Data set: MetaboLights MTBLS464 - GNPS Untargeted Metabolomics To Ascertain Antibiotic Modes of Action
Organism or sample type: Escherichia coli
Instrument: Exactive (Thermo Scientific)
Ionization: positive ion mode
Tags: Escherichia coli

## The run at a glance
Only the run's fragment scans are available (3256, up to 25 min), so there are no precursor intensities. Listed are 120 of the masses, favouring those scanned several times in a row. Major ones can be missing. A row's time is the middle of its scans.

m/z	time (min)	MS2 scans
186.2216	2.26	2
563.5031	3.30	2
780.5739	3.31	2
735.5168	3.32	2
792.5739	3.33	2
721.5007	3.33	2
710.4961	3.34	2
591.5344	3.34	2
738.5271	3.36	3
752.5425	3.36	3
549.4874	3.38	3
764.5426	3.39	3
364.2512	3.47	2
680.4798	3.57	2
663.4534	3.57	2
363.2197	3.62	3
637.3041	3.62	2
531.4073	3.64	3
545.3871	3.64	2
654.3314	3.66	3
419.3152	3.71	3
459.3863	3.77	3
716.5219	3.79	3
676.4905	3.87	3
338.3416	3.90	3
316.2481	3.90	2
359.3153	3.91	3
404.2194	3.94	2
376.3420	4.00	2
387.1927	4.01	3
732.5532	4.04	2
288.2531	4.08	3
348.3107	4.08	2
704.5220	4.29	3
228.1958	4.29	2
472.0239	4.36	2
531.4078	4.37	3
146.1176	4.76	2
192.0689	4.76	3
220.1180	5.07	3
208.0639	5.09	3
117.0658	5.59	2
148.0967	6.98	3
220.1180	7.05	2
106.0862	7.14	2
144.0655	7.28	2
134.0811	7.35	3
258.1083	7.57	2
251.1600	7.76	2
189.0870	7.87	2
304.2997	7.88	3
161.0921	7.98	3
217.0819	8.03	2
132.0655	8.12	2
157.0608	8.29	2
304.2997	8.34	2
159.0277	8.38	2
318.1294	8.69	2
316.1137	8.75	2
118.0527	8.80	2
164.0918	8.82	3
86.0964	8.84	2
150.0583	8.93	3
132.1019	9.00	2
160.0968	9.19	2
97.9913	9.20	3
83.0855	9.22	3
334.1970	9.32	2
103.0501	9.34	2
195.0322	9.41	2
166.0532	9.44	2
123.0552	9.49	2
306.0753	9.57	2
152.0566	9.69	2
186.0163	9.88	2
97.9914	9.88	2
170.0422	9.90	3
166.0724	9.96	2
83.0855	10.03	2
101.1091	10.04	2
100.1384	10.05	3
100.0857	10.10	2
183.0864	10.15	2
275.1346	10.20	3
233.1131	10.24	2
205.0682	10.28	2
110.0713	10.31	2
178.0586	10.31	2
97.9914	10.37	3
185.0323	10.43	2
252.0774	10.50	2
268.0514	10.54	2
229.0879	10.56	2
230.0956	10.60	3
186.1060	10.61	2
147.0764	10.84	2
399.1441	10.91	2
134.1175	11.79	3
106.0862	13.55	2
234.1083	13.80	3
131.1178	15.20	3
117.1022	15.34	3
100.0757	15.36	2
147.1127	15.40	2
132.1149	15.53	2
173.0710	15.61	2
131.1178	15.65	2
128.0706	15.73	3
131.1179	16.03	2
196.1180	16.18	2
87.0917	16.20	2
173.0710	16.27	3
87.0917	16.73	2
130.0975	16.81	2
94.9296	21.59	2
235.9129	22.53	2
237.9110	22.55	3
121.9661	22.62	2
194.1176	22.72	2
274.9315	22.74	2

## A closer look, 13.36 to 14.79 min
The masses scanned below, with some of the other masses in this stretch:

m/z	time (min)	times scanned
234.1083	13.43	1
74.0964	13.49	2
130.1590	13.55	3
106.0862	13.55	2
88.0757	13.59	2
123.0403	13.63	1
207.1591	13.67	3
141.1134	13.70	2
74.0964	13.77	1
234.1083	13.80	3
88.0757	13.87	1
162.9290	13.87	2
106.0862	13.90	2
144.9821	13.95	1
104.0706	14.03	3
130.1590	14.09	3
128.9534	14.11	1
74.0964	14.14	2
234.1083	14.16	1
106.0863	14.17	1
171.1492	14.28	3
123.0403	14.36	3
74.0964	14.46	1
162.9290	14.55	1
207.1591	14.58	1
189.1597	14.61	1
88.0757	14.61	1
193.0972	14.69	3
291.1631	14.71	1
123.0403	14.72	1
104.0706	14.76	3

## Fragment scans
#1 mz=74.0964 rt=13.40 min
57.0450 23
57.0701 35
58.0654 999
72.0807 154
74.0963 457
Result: C4H12N+; most likely C4H11N as [M+H]+. No structure assigned. Confidence 0.98. Likely class: Organonitrogen compounds.
Possible structures for C4H11N [M+H]+ (probability): N,N-Dimethylethylamine, CCN(C)C, p=0.27 | Diethylamine, CCNCC, p=0.17 | none of these, p=0.56
Peaks: 58.0654 C3H8N+ (CH4 lost) | 74.0963 C4H12N+ precursor

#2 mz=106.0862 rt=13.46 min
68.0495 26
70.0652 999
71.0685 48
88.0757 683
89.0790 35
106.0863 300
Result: Neutral formula C4H11NO2 ([M+H]+); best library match Diethanolamine, SMILES OCCNCCO.
Peaks: 70.0652 C4H8N+ (2 H2O lost) | 88.0757 C4H10NO+ (H2O lost) | 106.0863 C4H12NO2+ precursor

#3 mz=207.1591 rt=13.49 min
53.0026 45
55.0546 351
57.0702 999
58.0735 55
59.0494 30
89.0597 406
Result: Tentatively Triethylene glycol monobutyl ether, CCCCOCCOCCOCCO (C10H22O4, [M+H]+). Confidence 0.58. Likely class: Organooxygen compounds.
Possible structures for C10H22O4 [M+H]+ (probability): Triethylene glycol monobutyl ether, CCCCOCCOCCOCCO, p=0.58 | none of these, p=0.42
Peaks: 53.0026 C3HO+ | 55.0546 C4H7+ | 57.0702 C4H9+ | 89.0597 C4H9O2+

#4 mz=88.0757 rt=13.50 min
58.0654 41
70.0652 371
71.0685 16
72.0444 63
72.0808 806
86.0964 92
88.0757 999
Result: Ion formula C4H10NO+; adduct and structure open.

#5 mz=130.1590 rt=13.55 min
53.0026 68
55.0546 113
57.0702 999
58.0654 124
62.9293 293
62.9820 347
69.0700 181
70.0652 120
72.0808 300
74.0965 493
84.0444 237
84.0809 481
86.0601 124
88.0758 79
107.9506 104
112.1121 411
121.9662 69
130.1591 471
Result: Ion formula C8H20N+; adduct and structure open. Confidence 0.99. Likely class: Organonitrogen compounds.
Peaks: 55.0546 C4H7+ | 57.0702 C4H9+ (C4H11N lost) | 58.0654 C3H8N+ (C5H12 lost) | 69.0700 C5H9+ | 72.0808 C4H10N+ (C4H10 lost) | 74.0965 C4H12N+ (C4H8 lost) | 130.1591 C8H20N+ precursor

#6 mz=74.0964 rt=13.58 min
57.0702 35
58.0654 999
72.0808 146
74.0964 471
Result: C4H12N+; most likely C4H11N as [M+H]+. No structure assigned. Confidence 0.98. Likely class: Organonitrogen compounds.
Possible structures for C4H11N [M+H]+ (probability): N,N-Dimethylethylamine, CCN(C)C, p=0.27 | Diethylamine, CCNCC, p=0.17 | none of these, p=0.56
Peaks: 58.0654 C3H8N+ (CH4 lost) | 74.0964 C4H12N+ precursor

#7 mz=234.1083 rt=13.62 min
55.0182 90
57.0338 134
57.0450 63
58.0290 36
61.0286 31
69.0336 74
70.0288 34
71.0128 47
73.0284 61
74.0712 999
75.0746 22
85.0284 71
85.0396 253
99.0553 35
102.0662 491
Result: C8H16N3O5+; most likely C8H15N3O5 as [M+H]+. No structure assigned. Confidence 0.95. Likely class: Organooxygen compounds.
Peaks: 55.0182 C3H3O+ | 57.0338 C3H5O+ | 57.0450 C2H5N2+ | 69.0336 C4H5O+ | 71.0128 C3H3O2+ | 73.0284 C3H5O2+ | 85.0284 C4H5O2+ | 85.0396 C3H5N2O+ | 102.0662 C3H8N3O+

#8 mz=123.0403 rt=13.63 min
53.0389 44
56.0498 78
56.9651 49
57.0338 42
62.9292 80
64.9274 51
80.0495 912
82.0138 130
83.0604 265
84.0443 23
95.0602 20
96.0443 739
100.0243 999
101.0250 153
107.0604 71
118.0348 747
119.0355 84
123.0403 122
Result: Small ions: 56.0498 C3H6N+. No formula scored well. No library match.

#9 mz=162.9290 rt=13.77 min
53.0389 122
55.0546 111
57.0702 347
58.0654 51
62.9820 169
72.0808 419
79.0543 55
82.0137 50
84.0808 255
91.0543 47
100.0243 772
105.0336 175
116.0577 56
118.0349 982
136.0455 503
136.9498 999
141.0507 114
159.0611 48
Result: No formula scored well. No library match.

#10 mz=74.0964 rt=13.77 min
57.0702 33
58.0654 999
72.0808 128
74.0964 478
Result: C4H12N+; most likely C4H11N as [M+H]+. No structure assigned. Confidence 0.98. Likely class: Organonitrogen compounds.
Possible structures for C4H11N [M+H]+ (probability): N,N-Dimethylethylamine, CCN(C)C, p=0.27 | Diethylamine, CCNCC, p=0.17 | none of these, p=0.56
Peaks: 58.0654 C3H8N+ (CH4 lost) | 74.0964 C4H12N+ precursor

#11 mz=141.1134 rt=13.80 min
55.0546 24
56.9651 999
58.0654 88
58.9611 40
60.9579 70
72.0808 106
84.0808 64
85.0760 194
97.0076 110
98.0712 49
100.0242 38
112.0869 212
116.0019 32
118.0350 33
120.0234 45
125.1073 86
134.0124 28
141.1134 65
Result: Ion formula C6H13N4+; adduct and structure open. Much of the strong signal is not assigned to this ion.

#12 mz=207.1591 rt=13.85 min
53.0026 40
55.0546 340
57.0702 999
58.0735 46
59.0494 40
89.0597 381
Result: Tentatively Triethylene glycol monobutyl ether, CCCCOCCOCCOCCO (C10H22O4, [M+H]+). Confidence 0.58. Likely class: Organooxygen compounds.
Possible structures for C10H22O4 [M+H]+ (probability): Triethylene glycol monobutyl ether, CCCCOCCOCCOCCO, p=0.58 | none of these, p=0.42
Peaks: 53.0026 C3HO+ | 55.0546 C4H7+ | 57.0702 C4H9+ | 59.0494 C3H7O+ | 89.0597 C4H9O2+

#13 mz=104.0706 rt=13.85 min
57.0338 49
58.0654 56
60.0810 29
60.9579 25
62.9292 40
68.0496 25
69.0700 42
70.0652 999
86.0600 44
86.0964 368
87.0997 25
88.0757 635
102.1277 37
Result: Ion formula C4H10NO2+; adduct and structure open.

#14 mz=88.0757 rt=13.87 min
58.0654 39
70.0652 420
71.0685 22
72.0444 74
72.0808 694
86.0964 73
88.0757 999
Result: Ion formula C4H10NO+; adduct and structure open.

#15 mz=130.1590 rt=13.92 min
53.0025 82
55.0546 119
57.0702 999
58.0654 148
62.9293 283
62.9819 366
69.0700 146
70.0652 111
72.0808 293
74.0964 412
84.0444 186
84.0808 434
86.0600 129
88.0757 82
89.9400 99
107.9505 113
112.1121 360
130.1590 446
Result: Ion formula C8H20N+; adduct and structure open. Confidence 1.00.
Peaks: 55.0546 C4H7+ | 57.0702 C4H9+ (C4H11N lost) | 58.0654 C3H8N+ (C5H12 lost) | 69.0700 C5H9+ | 72.0808 C4H10N+ (C4H10 lost) | 74.0964 C4H12N+ (C4H8 lost) | 130.1590 C8H20N+ precursor

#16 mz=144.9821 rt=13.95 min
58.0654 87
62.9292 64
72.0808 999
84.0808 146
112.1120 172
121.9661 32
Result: No formula scored well. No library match.

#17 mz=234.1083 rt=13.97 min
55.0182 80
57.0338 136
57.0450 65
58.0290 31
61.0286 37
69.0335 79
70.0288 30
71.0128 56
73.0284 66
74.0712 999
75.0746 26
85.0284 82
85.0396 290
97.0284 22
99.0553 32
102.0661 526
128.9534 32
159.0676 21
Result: C8H16N3O5+; most likely C8H15N3O5 as [M+H]+. No structure assigned. Confidence 0.95. Likely class: Organooxygen compounds.
Peaks: 55.0182 C3H3O+ | 57.0338 C3H5O+ | 57.0450 C2H5N2+ | 69.0335 C4H5O+ | 71.0128 C3H3O2+ | 73.0284 C3H5O2+ | 85.0284 C4H5O2+ | 85.0396 C3H5N2O+ | 102.0661 C3H8N3O+

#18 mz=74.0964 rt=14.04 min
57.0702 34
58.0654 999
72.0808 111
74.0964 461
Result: C4H12N+; most likely C4H11N as [M+H]+. No structure assigned. Confidence 0.98. Likely class: Organonitrogen compounds.
Possible structures for C4H11N [M+H]+ (probability): N,N-Dimethylethylamine, CCN(C)C, p=0.27 | Diethylamine, CCNCC, p=0.17 | none of these, p=0.56
Peaks: 58.0654 C3H8N+ (CH4 lost) | 74.0964 C4H12N+ precursor

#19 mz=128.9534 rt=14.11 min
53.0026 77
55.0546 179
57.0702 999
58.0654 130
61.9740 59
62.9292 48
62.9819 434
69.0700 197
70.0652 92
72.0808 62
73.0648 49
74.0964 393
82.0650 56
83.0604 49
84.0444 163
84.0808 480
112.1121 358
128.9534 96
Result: No formula scored well. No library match.

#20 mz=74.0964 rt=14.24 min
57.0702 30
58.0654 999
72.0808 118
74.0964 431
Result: C4H12N+; most likely C4H11N as [M+H]+. No structure assigned. Confidence 0.98. Likely class: Organonitrogen compounds.
Possible structures for C4H11N [M+H]+ (probability): N,N-Dimethylethylamine, CCN(C)C, p=0.27 | Diethylamine, CCNCC, p=0.17 | none of these, p=0.56
Peaks: 58.0654 C3H8N+ (CH4 lost) | 74.0964 C4H12N+ precursor

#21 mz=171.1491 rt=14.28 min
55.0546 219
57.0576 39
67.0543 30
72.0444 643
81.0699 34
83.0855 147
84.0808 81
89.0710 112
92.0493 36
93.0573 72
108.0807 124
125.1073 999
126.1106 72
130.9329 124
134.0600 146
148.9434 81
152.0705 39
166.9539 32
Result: C9H19N2O+; most likely C9H18N2O as [M+H]+. No structure assigned. This scan alone may not settle the call. Confidence 0.72.
Peaks: 55.0546 C4H7+ | 72.0444 C3H6NO+ (C6H13N lost) | 83.0855 C6H11+ (C3H8N2O lost) | 84.0808 C5H10N+ (C4H9NO lost) | 89.0710 C3H9N2O+ (C6H10 lost) | 108.0807 C7H10N+ | 125.1073 C7H13N2+ (C2H6O lost)

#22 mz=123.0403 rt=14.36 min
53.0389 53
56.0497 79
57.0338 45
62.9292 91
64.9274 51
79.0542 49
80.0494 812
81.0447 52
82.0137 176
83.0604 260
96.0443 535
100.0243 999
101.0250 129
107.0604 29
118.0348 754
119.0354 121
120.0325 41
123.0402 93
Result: Small ions: 56.0497 C3H6N+, 53.0389 C4H5+. No formula scored well. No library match.

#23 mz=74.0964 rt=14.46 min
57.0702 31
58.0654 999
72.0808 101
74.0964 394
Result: C4H12N+; most likely C4H11N as [M+H]+. No structure assigned. Confidence 0.98. Likely class: Organonitrogen compounds.
Possible structures for C4H11N [M+H]+ (probability): N,N-Dimethylethylamine, CCN(C)C, p=0.27 | Diethylamine, CCNCC, p=0.17 | none of these, p=0.56
Peaks: 58.0654 C3H8N+ (CH4 lost) | 74.0964 C4H12N+ precursor

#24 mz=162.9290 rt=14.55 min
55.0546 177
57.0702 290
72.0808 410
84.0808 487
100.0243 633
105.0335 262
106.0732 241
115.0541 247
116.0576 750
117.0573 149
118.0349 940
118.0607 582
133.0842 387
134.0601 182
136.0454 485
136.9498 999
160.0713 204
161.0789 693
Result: No formula scored well. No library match.

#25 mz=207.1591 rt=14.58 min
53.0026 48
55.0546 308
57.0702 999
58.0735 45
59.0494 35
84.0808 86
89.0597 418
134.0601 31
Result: Tentatively Triethylene glycol monobutyl ether, CCCCOCCOCCOCCO (C10H22O4, [M+H]+). Confidence 0.58. Likely class: Organooxygen compounds.
Possible structures for C10H22O4 [M+H]+ (probability): Triethylene glycol monobutyl ether, CCCCOCCOCCOCCO, p=0.58 | none of these, p=0.42
Peaks: 53.0026 C3HO+ | 55.0546 C4H7+ | 57.0702 C4H9+ | 89.0597 C4H9O2+

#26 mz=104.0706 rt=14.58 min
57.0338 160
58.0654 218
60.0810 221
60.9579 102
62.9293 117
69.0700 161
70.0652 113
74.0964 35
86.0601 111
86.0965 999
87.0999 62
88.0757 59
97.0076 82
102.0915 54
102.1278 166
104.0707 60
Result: C4H10NO2+; most likely C4H9NO2 as [M+H]+. No structure assigned. Much of the strong signal is not assigned to this ion.

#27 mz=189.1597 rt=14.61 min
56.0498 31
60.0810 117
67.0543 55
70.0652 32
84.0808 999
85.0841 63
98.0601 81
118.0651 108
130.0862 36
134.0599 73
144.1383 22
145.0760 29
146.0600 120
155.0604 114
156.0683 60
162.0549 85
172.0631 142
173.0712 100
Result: Best ion formula, uncertain: C9H21N2O2+. The call may need more than this one scan. Confidence 0.84.
Peaks: 60.0810 C3H10N+ | 67.0543 C5H7+ | 84.0808 C5H10N+ | 98.0601 C5H8NO+

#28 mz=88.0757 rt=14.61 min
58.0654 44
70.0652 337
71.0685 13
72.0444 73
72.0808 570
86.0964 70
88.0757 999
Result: Ion formula C4H10NO+; adduct and structure open. Possibly formed in the source.

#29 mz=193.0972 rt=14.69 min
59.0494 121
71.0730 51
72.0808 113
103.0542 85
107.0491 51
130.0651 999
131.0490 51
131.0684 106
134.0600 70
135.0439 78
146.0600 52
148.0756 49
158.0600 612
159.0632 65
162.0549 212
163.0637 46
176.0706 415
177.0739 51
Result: Ion formula C10H13N2O2+; adduct and structure open. Confidence 1.00. Likely class: Indoles and derivatives.
Peaks: 59.0494 C3H7O+ | 72.0808 C4H10N+ | 103.0542 C8H7+ (C2H6N2O2 lost) | 107.0491 C7H7O+ (C3H6N2O lost) | 130.0651 C9H8N+ (CH5NO2 lost) | 131.0490 C9H7O+ (CH6N2O lost) | 134.0600 C8H8NO+ (C2H5NO lost) | 135.0439 C8H7O2+ (C2H6N2 lost) | 146.0600 C9H8NO+ (CH5NO lost) | 148.0756 C9H10NO+ (CH3NO lost) | 158.0600 C10H8NO+ (H2O + NH3 lost) | 162.0549 C9H8NO2+ (CH5N lost) | 176.0706 C10H10NO2+ (NH3 lost)

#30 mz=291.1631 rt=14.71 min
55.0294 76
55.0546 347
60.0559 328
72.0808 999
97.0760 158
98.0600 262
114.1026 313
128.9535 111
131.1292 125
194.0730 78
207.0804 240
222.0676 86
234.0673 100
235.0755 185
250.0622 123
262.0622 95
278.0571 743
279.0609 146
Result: Small ions: 131.1292 C5H15N4+, 114.1026 C5H12N3+, 97.0760 C5H9N2+, 72.0808 C4H10N+, 55.0546 C4H7+, 55.0294 C2H3N2+. No formula scored well. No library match.

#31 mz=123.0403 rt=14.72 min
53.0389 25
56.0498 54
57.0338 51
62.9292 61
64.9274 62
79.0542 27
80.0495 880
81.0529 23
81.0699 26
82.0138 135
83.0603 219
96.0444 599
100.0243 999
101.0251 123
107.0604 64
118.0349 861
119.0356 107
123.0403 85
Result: Small ions: 57.0338 C3H5O+, 56.0498 C3H6N+. No formula scored well. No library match.

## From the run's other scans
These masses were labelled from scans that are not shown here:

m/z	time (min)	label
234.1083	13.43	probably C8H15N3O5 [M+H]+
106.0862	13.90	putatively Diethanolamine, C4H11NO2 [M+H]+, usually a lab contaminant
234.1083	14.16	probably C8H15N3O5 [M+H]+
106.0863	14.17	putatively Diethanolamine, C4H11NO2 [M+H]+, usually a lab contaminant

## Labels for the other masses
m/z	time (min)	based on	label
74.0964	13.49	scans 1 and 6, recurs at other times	probably C4H11N [M+H]+ (perhaps background, or a peak's tail)
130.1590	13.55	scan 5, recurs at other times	C8H20N+ (perhaps background, or a peak's tail)
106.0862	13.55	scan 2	putatively Diethanolamine, C4H11NO2 [M+H]+, usually a lab contaminant
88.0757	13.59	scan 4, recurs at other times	probably C4H10NO+ (perhaps background, or a peak's tail)
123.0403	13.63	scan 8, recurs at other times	unknown (perhaps background, or a peak's tail)
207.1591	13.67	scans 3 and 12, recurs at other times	tentatively Triethylene glycol monobutyl ether, C10H22O4 [M+H]+, usually a lab contaminant (perhaps background, or a peak's tail)
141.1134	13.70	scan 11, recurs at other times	probably C6H13N4+ (the spectrum may be mixed) (perhaps background, or a peak's tail)
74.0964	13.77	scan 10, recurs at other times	probably C4H11N [M+H]+ (perhaps background, or a peak's tail)
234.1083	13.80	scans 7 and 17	probably C8H15N3O5 [M+H]+
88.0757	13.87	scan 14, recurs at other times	probably C4H10NO+ (perhaps background, or a peak's tail)
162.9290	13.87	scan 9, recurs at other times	unknown (perhaps background, or a peak's tail)
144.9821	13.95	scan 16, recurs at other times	unknown (perhaps background, or a peak's tail)
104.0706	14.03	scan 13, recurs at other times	probably C4H10NO2+ (perhaps background, or a peak's tail)
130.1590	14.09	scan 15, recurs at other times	C8H20N+ (perhaps background, or a peak's tail)
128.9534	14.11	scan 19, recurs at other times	unknown (perhaps background, or a peak's tail)
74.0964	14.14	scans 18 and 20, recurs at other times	probably C4H11N [M+H]+ (perhaps background, or a peak's tail)
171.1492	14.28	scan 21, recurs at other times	probably C9H18N2O [M+H]+ (perhaps background, or a peak's tail)
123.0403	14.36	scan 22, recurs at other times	unknown (perhaps background, or a peak's tail)
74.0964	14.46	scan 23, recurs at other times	probably C4H11N [M+H]+ (perhaps background, or a peak's tail)
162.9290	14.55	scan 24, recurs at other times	unknown (perhaps background, or a peak's tail)
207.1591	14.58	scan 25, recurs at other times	tentatively Triethylene glycol monobutyl ether, C10H22O4 [M+H]+, usually a lab contaminant (perhaps background, or a peak's tail)
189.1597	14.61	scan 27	tentatively C9H21N2O2+
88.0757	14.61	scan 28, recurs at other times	probably C4H10NO+ (perhaps background, or a peak's tail)
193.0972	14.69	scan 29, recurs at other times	C10H13N2O2+ (perhaps background, or a peak's tail)
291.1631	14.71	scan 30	unknown
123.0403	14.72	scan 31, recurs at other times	unknown (perhaps background, or a peak's tail)
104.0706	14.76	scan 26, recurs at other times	probably C4H9NO2 [M+H]+ (the spectrum may be mixed) (perhaps background, or a peak's tail)